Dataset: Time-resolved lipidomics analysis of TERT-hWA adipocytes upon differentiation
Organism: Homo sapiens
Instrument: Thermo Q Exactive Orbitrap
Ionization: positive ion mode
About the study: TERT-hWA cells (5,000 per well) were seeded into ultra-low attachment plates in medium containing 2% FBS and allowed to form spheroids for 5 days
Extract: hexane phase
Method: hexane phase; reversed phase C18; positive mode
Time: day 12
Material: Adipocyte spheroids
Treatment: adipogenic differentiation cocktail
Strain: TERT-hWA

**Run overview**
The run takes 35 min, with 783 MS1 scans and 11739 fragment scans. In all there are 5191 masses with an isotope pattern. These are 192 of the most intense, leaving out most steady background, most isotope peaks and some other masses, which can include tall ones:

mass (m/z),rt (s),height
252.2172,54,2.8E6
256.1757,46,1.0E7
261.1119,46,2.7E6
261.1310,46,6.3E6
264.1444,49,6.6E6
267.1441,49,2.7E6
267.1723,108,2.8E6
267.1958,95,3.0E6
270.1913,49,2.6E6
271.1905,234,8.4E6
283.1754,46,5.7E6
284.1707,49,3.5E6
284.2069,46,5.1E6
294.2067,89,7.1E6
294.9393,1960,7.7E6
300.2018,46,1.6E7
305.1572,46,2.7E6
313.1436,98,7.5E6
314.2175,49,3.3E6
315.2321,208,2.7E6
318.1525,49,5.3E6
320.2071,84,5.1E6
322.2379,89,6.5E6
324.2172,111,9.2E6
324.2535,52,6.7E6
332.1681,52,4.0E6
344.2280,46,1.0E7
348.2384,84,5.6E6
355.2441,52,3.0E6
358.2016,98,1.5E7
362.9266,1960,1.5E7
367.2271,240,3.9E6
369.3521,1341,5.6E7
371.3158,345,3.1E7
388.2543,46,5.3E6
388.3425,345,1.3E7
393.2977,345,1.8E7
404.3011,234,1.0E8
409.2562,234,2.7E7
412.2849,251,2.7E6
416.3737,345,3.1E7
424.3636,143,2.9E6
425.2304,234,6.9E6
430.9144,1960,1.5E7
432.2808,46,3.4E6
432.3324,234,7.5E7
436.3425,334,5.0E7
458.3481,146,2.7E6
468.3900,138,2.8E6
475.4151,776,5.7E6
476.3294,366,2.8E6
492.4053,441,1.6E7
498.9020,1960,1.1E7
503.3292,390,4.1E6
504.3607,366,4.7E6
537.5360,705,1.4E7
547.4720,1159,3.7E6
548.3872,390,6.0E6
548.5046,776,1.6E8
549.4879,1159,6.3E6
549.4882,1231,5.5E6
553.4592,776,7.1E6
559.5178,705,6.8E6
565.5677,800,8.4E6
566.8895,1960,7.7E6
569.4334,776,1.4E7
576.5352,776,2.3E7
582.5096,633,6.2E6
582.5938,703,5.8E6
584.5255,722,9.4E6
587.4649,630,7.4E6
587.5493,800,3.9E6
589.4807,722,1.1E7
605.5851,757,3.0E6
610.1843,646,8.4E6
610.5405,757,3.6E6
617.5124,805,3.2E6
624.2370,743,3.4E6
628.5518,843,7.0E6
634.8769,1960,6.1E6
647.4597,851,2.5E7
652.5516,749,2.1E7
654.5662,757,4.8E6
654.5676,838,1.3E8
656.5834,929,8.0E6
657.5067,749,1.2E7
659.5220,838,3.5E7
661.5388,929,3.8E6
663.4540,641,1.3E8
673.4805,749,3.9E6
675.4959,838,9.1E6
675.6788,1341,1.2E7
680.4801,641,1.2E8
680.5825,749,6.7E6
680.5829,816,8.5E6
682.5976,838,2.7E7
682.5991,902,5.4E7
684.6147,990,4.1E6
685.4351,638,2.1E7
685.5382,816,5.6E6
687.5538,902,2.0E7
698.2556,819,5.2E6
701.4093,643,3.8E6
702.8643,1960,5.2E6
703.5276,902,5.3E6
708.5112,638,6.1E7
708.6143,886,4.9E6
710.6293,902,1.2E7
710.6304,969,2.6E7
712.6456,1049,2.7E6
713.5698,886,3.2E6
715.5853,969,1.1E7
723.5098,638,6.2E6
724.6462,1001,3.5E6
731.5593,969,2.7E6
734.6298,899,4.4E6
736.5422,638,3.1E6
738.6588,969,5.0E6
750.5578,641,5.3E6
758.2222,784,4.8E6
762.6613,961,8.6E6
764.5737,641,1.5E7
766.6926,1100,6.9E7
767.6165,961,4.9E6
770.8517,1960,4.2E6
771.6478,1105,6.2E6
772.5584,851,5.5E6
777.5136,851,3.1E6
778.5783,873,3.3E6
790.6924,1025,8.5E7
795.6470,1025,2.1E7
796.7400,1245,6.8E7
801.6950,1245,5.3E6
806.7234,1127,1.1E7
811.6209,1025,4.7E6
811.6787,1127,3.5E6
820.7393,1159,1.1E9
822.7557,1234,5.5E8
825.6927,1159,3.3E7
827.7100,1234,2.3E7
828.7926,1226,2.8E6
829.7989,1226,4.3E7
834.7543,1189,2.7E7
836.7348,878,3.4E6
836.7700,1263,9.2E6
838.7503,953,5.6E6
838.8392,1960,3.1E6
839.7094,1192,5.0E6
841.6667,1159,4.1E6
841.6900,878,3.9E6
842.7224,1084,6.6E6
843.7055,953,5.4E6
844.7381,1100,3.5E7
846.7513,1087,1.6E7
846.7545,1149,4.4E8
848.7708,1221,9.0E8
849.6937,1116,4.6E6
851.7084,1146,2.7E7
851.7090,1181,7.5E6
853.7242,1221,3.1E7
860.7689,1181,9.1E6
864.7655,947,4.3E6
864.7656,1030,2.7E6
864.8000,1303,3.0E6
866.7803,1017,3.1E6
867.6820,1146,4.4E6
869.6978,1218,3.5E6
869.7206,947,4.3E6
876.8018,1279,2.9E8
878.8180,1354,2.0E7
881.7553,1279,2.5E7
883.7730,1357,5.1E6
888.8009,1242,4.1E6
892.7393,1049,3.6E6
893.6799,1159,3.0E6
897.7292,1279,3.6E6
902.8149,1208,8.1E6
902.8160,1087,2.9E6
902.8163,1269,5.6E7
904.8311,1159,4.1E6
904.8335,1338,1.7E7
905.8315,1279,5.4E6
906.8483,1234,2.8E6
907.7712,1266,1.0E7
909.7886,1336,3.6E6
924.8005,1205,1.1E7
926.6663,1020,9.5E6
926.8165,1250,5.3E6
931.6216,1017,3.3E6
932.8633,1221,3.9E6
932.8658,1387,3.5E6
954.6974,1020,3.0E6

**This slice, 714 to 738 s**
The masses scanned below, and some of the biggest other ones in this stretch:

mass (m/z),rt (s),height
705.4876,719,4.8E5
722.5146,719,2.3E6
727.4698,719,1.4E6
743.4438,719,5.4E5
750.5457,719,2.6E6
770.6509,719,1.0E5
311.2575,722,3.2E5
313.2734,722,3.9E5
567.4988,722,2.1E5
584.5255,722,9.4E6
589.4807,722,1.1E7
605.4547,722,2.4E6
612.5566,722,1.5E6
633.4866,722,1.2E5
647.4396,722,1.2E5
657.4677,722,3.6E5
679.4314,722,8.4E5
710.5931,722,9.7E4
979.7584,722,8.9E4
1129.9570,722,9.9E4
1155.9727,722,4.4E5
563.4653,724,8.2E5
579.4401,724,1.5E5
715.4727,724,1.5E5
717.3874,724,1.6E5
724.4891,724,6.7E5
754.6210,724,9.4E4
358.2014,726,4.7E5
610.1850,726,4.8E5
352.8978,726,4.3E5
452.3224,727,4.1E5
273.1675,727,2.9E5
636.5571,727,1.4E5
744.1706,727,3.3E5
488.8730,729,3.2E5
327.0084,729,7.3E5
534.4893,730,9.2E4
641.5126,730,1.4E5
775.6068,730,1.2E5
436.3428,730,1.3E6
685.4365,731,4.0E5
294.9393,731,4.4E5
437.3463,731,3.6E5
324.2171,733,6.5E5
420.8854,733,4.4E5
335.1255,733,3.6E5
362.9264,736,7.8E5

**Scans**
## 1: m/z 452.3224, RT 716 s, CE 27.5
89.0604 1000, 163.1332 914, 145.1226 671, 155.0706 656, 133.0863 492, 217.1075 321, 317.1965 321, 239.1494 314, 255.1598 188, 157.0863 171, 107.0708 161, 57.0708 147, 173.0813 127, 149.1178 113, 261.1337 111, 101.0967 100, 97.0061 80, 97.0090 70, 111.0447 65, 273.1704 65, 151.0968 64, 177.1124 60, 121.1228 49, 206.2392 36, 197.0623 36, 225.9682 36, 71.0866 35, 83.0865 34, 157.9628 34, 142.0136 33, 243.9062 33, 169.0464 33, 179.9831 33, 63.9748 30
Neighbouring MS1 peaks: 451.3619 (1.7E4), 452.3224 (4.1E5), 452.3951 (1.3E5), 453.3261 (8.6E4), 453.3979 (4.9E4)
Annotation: [M+NH4]+ of C22H42O8, probably Bis[2-(2-butoxyethoxy)ethyl] hexandioate, CCCCOCCOCCOC(=O)CCCCC(=O)OCCOCCOCCCC. Confidence 0.72.
Annotated peaks:
57.0708 C4H9+
89.0604 C4H9O2+
101.0967 C6H13O+
107.0708 C4H11O3+
111.0447 C6H7O2+
133.0863 C6H13O3+
145.1226 C8H17O2+
149.1178 C7H17O3+
151.0968 C6H15O4+
155.0706 C8H11O3+
157.0863 C8H13O3+
163.1332 C8H19O3+
173.0813 C8H13O4+
177.1124 C8H17O4+
217.1075 C10H17O5+
239.1494 C10H23O6+
Candidates for C22H42O8 [M+NH4]+, with the chance of each:
Bis[2-(2-butoxyethoxy)ethyl] hexandioate, CCCCOCCOCCOC(=O)CCCCC(=O)OCCOCCOCCCC, p=72%
none of these, p=28%

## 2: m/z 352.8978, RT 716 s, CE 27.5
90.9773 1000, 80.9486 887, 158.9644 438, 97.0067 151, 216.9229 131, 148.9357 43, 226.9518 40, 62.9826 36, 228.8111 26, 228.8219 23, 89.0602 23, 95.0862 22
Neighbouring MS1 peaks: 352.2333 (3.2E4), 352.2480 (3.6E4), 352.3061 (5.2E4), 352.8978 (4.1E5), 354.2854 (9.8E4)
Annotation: Reads as inorganic or metal-containing ion. Confidence 0.80.

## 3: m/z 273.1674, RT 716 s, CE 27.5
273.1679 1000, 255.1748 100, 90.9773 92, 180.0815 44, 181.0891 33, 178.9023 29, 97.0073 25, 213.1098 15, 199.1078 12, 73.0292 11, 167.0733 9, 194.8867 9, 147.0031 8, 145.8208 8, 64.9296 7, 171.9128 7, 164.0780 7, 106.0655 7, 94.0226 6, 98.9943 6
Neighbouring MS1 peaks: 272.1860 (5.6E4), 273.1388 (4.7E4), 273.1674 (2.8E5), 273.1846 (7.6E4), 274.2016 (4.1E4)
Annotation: Composition C12H26NaO5+; not identified further. This ion alone may not settle the call.

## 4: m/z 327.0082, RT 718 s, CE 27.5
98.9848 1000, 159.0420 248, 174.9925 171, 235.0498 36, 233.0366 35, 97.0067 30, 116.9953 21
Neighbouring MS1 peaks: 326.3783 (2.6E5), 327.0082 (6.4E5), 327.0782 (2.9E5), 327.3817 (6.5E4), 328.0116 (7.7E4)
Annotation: Tentative composition C9H19Cl3O4P+.

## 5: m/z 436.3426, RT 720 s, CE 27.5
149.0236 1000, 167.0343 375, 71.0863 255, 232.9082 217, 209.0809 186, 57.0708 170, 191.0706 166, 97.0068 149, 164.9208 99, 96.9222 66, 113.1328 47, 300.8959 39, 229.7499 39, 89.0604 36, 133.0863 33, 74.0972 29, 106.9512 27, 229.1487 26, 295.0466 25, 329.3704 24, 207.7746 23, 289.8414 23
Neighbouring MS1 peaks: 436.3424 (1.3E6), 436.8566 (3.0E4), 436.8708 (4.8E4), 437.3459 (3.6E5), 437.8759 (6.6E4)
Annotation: Tentatively Diisononyl phthalate, CC(C)CCCCCCOC(=O)c1ccccc1C(=O)OCCCCCCC(C)C or a related isomer (C26H42O4, [M+NH4]+). Confidence 0.67. Class: Benzene and substituted derivatives.
Annotated peaks:
57.0708 C4H9+
71.0863 C5H11+
113.1328 C8H17+
149.0236 C8H5O3+
167.0343 C8H7O4+
191.0706 C11H11O3+
209.0809 C11H13O4+
Candidates for C26H42O4 [M+NH4]+, with the chance of each:
Diisononyl phthalate, CC(C)CCCCCCOC(=O)c1ccccc1C(=O)OCCCCCCC(C)C, p=27%
3-O-pentadecyl 1-O-propyl benzene-1,3-dicarboxylate, CCCCCCCCCCCCCCCOC(=O)c1cccc(C(=O)OCCC)c1, p=3%
Dinonyl phthalate, CCCCCCCCCOC(=O)c1ccccc1C(=O)OCCCCCCCCC, p=3%
Octyl decyl phthalate, CCCCCCCCCCOC(=O)c1ccccc1C(=O)OCCCCCCCC, p=3%
none of these, p=64%

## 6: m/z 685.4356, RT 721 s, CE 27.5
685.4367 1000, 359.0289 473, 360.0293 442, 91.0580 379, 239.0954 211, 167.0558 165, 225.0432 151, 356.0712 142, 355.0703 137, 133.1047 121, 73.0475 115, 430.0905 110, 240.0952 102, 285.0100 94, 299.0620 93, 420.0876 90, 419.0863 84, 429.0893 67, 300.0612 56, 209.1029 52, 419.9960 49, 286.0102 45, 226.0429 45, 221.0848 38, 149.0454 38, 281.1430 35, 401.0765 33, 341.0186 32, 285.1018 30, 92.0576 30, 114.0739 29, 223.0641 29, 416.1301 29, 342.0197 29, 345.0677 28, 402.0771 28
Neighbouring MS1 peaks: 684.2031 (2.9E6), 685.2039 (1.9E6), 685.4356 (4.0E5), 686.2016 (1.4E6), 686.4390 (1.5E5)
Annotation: Composition C42H63NaO4P+; not identified further. This ion alone may not settle the call. The spectrum may be mixed.

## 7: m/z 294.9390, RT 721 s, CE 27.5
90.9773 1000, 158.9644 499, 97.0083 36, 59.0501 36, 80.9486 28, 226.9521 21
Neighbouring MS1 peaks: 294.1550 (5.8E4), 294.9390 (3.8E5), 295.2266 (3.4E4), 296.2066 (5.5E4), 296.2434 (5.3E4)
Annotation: Reads as salt cluster ion. Confidence 0.80.

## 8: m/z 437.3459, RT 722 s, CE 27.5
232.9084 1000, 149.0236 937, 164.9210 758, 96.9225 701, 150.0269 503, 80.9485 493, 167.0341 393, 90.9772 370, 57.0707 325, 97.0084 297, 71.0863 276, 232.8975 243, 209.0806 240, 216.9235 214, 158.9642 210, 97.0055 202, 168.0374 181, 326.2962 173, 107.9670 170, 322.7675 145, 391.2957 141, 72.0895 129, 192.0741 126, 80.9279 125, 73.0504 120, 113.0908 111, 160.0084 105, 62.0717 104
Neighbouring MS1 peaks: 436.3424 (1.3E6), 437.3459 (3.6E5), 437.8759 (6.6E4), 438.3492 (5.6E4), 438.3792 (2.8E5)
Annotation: Composition C26H46NO4+; not identified further. The selected precursor is its M+1 isotope peak.

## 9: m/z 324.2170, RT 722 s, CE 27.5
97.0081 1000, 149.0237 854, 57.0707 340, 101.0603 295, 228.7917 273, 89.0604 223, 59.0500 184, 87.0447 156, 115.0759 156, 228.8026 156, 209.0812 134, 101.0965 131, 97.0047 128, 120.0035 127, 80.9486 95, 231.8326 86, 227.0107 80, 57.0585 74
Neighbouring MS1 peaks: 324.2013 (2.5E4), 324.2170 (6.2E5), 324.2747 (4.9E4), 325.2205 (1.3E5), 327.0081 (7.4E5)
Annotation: Composition C18H30NO4+; not identified further. Confidence 0.93.
Annotated peaks:
57.0707 C4H9+
59.0500 C3H7O+
87.0447 C4H7O2+
101.0603 C5H9O2+
101.0965 C6H13O+
115.0759 C6H11O2+
149.0237 C8H5O3+
209.0812 C11H13O4+
Candidates for C18H26O4 [M+NH4]+, with the chance of each:
2-O-heptyl 1-O-propyl benzene-1,2-dicarboxylate, CCCCCCCOC(=O)c1ccccc1C(=O)OCCC, p=11%
4-O-heptyl 1-O-propyl benzene-1,4-dicarboxylate, CCCCCCCOC(=O)c1ccc(C(=O)OCCC)cc1, p=5%
CCCOC(=O)c1ccccc1C(=O)OC(C(C)C)C(C)C, p=4%
none of these, p=80%

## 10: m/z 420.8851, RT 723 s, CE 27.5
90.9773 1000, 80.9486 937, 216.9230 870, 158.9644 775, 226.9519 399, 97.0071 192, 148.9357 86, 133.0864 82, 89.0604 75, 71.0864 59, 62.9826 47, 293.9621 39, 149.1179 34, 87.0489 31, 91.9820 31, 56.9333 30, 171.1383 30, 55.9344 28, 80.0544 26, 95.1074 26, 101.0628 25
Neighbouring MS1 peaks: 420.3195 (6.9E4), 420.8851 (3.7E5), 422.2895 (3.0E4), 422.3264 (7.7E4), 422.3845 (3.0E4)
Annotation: Reads as inorganic or metal-containing ion. Confidence 0.80.

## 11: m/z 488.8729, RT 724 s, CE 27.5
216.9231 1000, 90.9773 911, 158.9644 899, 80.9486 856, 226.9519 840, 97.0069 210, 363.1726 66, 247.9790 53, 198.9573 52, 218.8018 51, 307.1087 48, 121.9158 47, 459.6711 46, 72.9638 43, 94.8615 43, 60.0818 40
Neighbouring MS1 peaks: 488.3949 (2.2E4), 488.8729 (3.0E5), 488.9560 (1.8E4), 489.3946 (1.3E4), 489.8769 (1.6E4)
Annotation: Reads as inorganic or metal-containing ion. Confidence 0.80.

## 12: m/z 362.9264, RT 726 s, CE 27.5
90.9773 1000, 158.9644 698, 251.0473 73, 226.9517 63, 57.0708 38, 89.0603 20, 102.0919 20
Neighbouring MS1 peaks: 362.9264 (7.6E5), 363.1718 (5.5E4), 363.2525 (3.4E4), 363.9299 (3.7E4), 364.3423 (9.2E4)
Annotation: Reads as salt cluster ion. Confidence 0.94.

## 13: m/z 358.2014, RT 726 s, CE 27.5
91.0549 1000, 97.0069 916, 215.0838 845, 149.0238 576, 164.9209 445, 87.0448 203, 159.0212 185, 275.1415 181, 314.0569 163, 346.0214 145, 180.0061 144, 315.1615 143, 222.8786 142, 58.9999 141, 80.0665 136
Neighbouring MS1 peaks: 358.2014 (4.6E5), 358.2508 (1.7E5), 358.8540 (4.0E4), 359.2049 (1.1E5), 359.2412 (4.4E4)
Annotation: Tentative composition C21H28NO4+. A better scan would help confirm this. Some main peaks are unassigned, so the spectrum may be mixed.

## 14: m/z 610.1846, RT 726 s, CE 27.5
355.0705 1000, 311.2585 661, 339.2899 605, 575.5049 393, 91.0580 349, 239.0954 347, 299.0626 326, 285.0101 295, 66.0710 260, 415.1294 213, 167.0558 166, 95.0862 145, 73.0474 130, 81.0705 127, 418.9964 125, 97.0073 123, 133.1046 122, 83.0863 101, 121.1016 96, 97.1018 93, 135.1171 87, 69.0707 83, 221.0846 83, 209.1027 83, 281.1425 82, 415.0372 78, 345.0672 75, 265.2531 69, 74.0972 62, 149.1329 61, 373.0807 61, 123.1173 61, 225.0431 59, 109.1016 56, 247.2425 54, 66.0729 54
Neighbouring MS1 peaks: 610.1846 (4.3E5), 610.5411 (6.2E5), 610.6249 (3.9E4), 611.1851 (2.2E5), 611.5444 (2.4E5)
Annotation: Reads as siloxane background ion. A better scan would help confirm this. Confidence 0.93. The spectrum may be mixed.

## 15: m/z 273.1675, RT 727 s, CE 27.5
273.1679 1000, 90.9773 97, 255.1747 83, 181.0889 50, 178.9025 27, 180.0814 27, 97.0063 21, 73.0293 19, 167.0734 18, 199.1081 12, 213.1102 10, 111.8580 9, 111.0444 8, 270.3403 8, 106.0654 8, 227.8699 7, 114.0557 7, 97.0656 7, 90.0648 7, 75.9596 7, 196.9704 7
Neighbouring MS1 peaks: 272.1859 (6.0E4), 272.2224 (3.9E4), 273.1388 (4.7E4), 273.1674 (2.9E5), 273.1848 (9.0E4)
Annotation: Composition C12H26NaO5+; not identified further. This ion alone may not settle the call.

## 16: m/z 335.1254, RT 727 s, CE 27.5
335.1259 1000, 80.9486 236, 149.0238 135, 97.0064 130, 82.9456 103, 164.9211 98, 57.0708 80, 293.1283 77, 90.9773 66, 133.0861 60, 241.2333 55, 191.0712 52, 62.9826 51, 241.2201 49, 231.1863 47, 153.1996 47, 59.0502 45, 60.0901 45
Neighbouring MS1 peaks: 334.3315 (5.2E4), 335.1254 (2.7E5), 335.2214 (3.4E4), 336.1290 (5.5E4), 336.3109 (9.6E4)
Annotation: Composition C19H20NaO4+; not identified further. This ion alone may not settle the call.

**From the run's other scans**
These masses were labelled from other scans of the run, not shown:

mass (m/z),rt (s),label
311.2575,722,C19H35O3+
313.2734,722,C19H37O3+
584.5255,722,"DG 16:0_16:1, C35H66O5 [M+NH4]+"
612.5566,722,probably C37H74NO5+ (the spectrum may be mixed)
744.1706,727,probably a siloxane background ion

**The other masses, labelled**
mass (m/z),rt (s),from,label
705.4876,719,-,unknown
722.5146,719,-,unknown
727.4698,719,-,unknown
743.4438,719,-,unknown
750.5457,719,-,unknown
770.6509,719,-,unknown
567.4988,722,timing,probably [M+H]+ of the molecule that gives 584.5255 (DG 16:0_16:1)
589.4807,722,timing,probably [M+Na]+ of the molecule that gives 584.5255 (DG 16:0_16:1)
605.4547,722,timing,probably [M+K]+ of the molecule that gives 584.5255 (DG 16:0_16:1)
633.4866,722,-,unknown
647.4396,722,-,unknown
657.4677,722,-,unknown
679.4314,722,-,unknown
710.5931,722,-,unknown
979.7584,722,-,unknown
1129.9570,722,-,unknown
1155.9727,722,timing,probably [2M+Na]+ of the molecule that gives 584.5255 (DG 16:0_16:1)
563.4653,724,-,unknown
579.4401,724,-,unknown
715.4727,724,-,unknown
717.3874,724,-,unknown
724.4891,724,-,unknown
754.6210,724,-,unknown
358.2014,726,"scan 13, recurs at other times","tentatively C21H28NO4+ (the spectrum may be mixed) (perhaps background, or a peak's tail)"
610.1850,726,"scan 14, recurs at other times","probably a siloxane background ion (perhaps background, or a peak's tail)"
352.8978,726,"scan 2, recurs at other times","probably an inorganic or metal-containing ion (perhaps background, or a peak's tail)"
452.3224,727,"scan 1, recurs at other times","likely Bis[2-(2-butoxyethoxy)ethyl] hexandioate, C22H42O8 [M+NH4]+, usually a lab contaminant (perhaps background, or a peak's tail)"
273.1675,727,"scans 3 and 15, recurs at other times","probably C12H26NaO5+ (perhaps background, or a peak's tail)"
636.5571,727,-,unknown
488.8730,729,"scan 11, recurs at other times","probably an inorganic or metal-containing ion (perhaps background, or a peak's tail)"
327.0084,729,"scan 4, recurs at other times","tentatively C9H19Cl3O4P+ (perhaps background, or a peak's tail)"
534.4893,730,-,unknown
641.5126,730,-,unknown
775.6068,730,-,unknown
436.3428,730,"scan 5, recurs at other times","tentatively Diisononyl phthalate or an isomer, C26H42O4 [M+NH4]+, usually a lab contaminant (perhaps background, or a peak's tail)"
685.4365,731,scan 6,probably C42H63NaO4P+ (the spectrum may be mixed)
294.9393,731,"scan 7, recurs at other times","probably a salt cluster ion (perhaps background, or a peak's tail)"
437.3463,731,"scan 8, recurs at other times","perhaps an isotope peak of C26H46NO4+ (perhaps background, or a peak's tail)"
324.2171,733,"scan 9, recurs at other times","C18H30NO4+ (perhaps background, or a peak's tail)"
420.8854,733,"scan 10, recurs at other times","probably an inorganic or metal-containing ion (perhaps background, or a peak's tail)"
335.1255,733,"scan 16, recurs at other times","probably C19H20NaO4+ (perhaps background, or a peak's tail)"
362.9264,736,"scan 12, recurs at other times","probably a salt cluster ion (perhaps background, or a peak's tail)"

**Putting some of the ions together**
- At 722 s, 5 masses probably come from one molecule, DG 16:0_16:1 (C35H66O5): 584.5255 [M+NH4]+, 567.4988 [M+H]+, 589.4807 [M+Na]+, 605.4547 [M+K]+ and 1155.9727 [2M+Na]+.